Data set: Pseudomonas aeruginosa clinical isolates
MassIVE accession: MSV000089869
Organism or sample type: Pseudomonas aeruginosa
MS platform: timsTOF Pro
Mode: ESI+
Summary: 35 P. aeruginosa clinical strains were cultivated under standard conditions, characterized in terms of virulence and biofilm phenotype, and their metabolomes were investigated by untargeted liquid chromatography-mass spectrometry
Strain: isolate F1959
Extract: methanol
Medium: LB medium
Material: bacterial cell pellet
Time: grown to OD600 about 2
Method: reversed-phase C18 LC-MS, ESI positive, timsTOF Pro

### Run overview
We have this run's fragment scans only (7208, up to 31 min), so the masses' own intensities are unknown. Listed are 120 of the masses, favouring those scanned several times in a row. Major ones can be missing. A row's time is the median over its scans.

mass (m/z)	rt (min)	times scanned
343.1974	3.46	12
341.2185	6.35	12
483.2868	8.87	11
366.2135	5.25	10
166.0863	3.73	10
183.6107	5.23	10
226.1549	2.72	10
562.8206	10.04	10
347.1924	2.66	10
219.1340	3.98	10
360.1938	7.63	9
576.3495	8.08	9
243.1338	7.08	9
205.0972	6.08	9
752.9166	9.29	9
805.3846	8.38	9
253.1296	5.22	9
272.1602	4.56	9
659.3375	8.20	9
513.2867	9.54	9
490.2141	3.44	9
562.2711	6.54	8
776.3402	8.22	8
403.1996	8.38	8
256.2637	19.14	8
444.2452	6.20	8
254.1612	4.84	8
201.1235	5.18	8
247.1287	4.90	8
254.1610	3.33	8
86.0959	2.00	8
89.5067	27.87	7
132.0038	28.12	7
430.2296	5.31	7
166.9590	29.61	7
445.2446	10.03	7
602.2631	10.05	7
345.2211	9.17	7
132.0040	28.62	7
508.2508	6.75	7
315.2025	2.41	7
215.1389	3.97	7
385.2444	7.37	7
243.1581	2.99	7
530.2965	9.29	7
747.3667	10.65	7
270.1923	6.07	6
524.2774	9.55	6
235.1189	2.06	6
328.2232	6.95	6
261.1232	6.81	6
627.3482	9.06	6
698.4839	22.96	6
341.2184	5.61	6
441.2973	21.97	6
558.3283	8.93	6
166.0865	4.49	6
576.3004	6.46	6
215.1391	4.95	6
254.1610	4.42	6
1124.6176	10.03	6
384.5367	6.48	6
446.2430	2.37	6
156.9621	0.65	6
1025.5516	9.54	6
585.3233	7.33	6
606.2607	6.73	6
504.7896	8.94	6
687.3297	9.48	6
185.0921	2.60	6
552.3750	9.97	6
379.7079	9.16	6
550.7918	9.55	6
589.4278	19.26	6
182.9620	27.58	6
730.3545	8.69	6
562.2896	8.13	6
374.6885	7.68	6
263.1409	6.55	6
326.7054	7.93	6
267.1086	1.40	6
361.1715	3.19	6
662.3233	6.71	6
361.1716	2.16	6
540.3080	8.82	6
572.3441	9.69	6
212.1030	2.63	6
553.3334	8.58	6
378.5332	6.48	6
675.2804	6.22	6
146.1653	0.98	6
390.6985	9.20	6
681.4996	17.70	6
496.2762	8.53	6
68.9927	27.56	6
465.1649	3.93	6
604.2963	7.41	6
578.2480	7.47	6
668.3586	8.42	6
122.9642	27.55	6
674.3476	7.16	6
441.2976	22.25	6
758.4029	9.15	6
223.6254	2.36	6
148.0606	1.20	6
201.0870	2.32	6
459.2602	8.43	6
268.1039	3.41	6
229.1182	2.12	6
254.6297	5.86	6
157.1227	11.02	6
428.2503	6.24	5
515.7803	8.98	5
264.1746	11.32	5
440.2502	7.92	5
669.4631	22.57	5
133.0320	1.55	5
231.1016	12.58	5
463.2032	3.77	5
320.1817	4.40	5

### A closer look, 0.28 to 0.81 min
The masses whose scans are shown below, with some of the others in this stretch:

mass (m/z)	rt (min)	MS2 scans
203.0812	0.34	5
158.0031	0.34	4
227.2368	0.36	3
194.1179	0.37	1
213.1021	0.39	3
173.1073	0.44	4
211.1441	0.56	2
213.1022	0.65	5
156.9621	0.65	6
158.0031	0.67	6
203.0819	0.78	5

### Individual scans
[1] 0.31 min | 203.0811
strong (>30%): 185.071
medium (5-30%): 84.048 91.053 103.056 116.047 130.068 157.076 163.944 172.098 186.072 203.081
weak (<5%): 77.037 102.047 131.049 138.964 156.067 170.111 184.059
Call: [M+H]+ of C11H10N2O2; best candidate, uncertain: Vasicinone, O=c1c2ccccc2nc2n1CCC2O. A better scan would help confirm this.
Peaks:
203.081 C11H11N2O2+ (precursor)
185.071 C11H9N2O+ (loss of H2O)
157.076 C10H9N2+ (loss of CH2O2)
131.049 C9H7O+ (loss of C2H4N2O)
91.053 C7H7+
Structure candidates for C11H10N2O2 [M+H]+, most likely first:
Vasicinone, O=c1c2ccccc2nc2n1CCC2O: 53%
something else: 47%

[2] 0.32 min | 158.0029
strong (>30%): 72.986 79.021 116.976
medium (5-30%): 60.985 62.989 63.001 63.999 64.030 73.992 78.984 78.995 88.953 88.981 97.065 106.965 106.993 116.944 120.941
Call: Likely inorganic or metal-containing ion. A better scan would help confirm this.

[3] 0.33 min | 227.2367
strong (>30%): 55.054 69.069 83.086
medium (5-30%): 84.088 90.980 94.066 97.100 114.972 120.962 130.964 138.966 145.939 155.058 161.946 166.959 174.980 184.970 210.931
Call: Likely formula C15H30O ([M+H]+, ion C15H31O+).
Peaks:
83.086 C6H11+
69.069 C5H9+
55.054 C4H7+
Structure candidates for C15H30O [M+H]+, most likely first:
2-methyltetradec-1-en-3-ol, C=C(C)C(O)CCCCCCCCCCC: 4%
something else: 96%

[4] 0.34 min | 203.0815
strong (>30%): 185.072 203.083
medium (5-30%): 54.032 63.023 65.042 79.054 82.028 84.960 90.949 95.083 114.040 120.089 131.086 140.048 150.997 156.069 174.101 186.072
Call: [M+H]+ of C11H10N2O2; best candidate, uncertain: Vasicinone, O=c1c2ccccc2nc2n1CCC2O. Likely class: Diazanaphthalenes.
Peaks:
203.083 C11H11N2O2+ (precursor)
185.072 C11H9N2O+ (loss of H2O)
131.086 C10H11+ (loss of CN2O2)
82.028 C4H4NO+
79.054 C6H7+
63.023 C5H3+
Structure candidates for C11H10N2O2 [M+H]+, most likely first:
Vasicinone, O=c1c2ccccc2nc2n1CCC2O: 61%
something else: 39%

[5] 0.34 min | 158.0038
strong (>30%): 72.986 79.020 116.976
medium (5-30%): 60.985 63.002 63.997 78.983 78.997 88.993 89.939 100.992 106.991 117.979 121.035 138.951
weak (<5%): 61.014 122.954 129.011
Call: Likely inorganic or metal-containing ion.

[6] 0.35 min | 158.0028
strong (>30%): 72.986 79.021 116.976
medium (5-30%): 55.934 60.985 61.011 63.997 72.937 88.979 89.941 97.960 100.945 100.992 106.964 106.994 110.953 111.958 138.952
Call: Likely inorganic or metal-containing ion.

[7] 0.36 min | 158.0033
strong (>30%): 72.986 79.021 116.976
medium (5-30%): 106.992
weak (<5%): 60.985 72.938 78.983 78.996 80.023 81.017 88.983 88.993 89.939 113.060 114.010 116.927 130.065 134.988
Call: Likely inorganic or metal-containing ion.

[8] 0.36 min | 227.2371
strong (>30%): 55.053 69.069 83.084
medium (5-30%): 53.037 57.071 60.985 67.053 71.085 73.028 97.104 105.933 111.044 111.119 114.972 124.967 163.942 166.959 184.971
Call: Composition C15H31O+; not identified further. A better scan would help confirm this.

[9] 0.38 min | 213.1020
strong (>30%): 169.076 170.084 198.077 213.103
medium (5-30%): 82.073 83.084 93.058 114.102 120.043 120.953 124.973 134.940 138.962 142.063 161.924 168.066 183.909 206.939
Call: [M+H]+ of C13H12N2O; best candidate, uncertain: Harmine, COc1ccc2c(c1)[nH]c1c(C)nccc12.

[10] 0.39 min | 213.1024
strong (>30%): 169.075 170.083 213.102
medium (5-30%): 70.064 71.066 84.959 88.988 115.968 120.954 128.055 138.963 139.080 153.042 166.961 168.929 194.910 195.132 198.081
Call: Likely formula C13H12N2O ([M+H]+, ion C13H13N2O+).

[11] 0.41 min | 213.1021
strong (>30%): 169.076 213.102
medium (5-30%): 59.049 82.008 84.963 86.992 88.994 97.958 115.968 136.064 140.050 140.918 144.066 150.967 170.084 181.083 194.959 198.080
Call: Likely formula C13H12N2O ([M+H]+, ion C13H13N2O+).

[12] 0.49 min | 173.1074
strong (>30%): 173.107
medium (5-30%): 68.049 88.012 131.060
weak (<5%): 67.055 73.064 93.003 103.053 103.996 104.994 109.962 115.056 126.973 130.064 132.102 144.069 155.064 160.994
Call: Ion formula probably C11H13N2+.

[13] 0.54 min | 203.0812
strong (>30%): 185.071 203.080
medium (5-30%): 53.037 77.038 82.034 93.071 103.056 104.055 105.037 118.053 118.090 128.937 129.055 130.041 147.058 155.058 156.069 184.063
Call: [M+H]+ of C11H10N2O2; best candidate, uncertain: Vasicinone, O=c1c2ccccc2nc2n1CCC2O. Likely class: Diazanaphthalenes.
Peaks:
203.080 C11H11N2O2+ (precursor)
185.071 C11H9N2O+ (loss of H2O)
93.071 C7H9+
77.038 C6H5+
Structure candidates for C11H10N2O2 [M+H]+, most likely first:
Vasicinone, O=c1c2ccccc2nc2n1CCC2O: 61%
something else: 39%

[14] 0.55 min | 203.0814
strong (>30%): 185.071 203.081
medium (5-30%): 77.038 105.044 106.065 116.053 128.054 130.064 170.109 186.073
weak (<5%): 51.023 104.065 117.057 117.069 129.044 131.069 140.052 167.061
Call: Likely Vasicinone, O=c1c2ccccc2nc2n1CCC2O (C11H10N2O2, [M+H]+). Likely class: Diazanaphthalenes. A better scan would help confirm this.
Peaks:
203.081 C11H11N2O2+ (precursor)
185.071 C11H9N2O+ (loss of H2O)
117.069 C9H9+ (loss of C2H2N2O2)
106.065 C7H8N+ (loss of C4H3NO2)
77.038 C6H5+ phenyl
51.023 C4H3+
Structure candidates for C11H10N2O2 [M+H]+, most likely first:
Vasicinone, O=c1c2ccccc2nc2n1CCC2O: 83%
something else: 17%

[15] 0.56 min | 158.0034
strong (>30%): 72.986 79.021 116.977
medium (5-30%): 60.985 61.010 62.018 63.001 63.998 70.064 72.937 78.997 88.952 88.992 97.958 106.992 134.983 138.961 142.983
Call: Likely inorganic or metal-containing ion.

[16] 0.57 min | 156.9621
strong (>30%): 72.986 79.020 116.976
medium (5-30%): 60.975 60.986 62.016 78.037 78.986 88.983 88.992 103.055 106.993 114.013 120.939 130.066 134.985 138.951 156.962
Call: Precursor loses H2O to 138.951.

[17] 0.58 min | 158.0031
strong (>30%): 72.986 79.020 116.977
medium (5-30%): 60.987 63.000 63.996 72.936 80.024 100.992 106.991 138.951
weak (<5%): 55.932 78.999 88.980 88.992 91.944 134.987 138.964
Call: Likely inorganic or metal-containing ion.

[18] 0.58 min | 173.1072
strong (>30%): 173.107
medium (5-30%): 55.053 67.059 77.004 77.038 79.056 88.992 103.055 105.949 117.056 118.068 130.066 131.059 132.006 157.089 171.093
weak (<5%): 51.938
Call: Ion formula probably C11H13N2+.

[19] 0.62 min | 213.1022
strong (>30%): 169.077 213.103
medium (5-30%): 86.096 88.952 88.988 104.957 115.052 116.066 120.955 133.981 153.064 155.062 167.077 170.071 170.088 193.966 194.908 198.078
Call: Likely formula C13H12N2O ([M+H]+, ion C13H13N2O+).

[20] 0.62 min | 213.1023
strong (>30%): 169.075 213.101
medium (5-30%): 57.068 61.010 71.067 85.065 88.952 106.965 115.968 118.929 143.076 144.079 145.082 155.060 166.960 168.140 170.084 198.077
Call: Likely formula C13H12N2O ([M+H]+, ion C13H13N2O+).

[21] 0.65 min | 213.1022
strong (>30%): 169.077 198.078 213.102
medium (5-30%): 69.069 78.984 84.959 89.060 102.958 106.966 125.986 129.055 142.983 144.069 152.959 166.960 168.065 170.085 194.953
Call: Likely formula C13H12N2O ([M+H]+, ion C13H13N2O+).

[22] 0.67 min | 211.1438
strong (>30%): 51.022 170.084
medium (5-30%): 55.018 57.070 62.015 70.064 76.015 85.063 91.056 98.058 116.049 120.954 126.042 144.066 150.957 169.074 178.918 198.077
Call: Ion formula probably C11H19N2O2+. Much of the strong signal is not assigned to this ion.

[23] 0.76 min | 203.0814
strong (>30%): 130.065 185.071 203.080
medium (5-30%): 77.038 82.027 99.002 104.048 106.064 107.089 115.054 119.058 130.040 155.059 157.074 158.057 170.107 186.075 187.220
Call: Precursor loses H2O to 185.071. Candidate ion formulas, none certain: C11H11N2O2+ 0.92. Top candidate: [M+H]+ of C11H10N2O2. Under C11H11N2O2+: assigned ions: 185.071 C11H9N2O+, 130.065 C9H8N+, 115.054 C9H7+, 77.038 C6H5+. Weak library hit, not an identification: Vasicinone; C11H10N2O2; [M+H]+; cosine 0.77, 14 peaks.

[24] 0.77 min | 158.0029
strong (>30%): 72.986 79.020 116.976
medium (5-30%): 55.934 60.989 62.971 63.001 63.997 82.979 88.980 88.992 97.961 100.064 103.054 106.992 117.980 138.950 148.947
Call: Likely inorganic or metal-containing ion.

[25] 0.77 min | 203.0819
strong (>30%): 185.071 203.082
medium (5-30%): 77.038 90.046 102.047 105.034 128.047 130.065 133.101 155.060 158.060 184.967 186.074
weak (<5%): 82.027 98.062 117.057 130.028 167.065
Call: [M+H]+ of C11H10N2O2; best candidate, uncertain: Vasicinone, O=c1c2ccccc2nc2n1CCC2O. Likely class: Diazanaphthalenes.
Peaks:
203.082 C11H11N2O2+ (precursor)
185.071 C11H9N2O+ (loss of H2O)
158.060 C10H8NO+ (loss of CH3NO)
155.060 C10H7N2+ (loss of CH4O2)
130.065 C9H8N+ (loss of C2H3NO2)
105.034 C7H5O+ (loss of C4H6N2O)
77.038 C6H5+
Structure candidates for C11H10N2O2 [M+H]+, most likely first:
Vasicinone, O=c1c2ccccc2nc2n1CCC2O: 61%
something else: 39%

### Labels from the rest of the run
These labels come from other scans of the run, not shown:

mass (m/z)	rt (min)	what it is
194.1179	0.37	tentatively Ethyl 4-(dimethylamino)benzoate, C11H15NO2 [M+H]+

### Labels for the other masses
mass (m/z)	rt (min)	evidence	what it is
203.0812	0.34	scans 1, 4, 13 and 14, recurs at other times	likely Vasicinone, C11H10N2O2 [M+H]+ (perhaps background, or a peak's tail)
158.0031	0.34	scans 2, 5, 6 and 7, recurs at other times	probably an inorganic or metal-containing ion (perhaps background, or a peak's tail)
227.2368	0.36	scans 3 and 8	probably C15H30O [M+H]+
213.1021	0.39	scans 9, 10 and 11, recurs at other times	tentatively Harmine, C13H12N2O [M+H]+ (perhaps background, or a peak's tail)
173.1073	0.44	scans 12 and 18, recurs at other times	tentatively C11H13N2+ (perhaps background, or a peak's tail)
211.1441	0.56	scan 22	tentatively C11H19N2O2+ (the spectrum may be mixed)
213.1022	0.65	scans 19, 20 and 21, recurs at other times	probably C13H12N2O [M+H]+ (perhaps background, or a peak's tail)
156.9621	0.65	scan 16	unknown
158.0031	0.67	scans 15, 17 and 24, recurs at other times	probably an inorganic or metal-containing ion (perhaps background, or a peak's tail)
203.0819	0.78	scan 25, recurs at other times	tentatively Vasicinone, C11H10N2O2 [M+H]+ (perhaps background, or a peak's tail)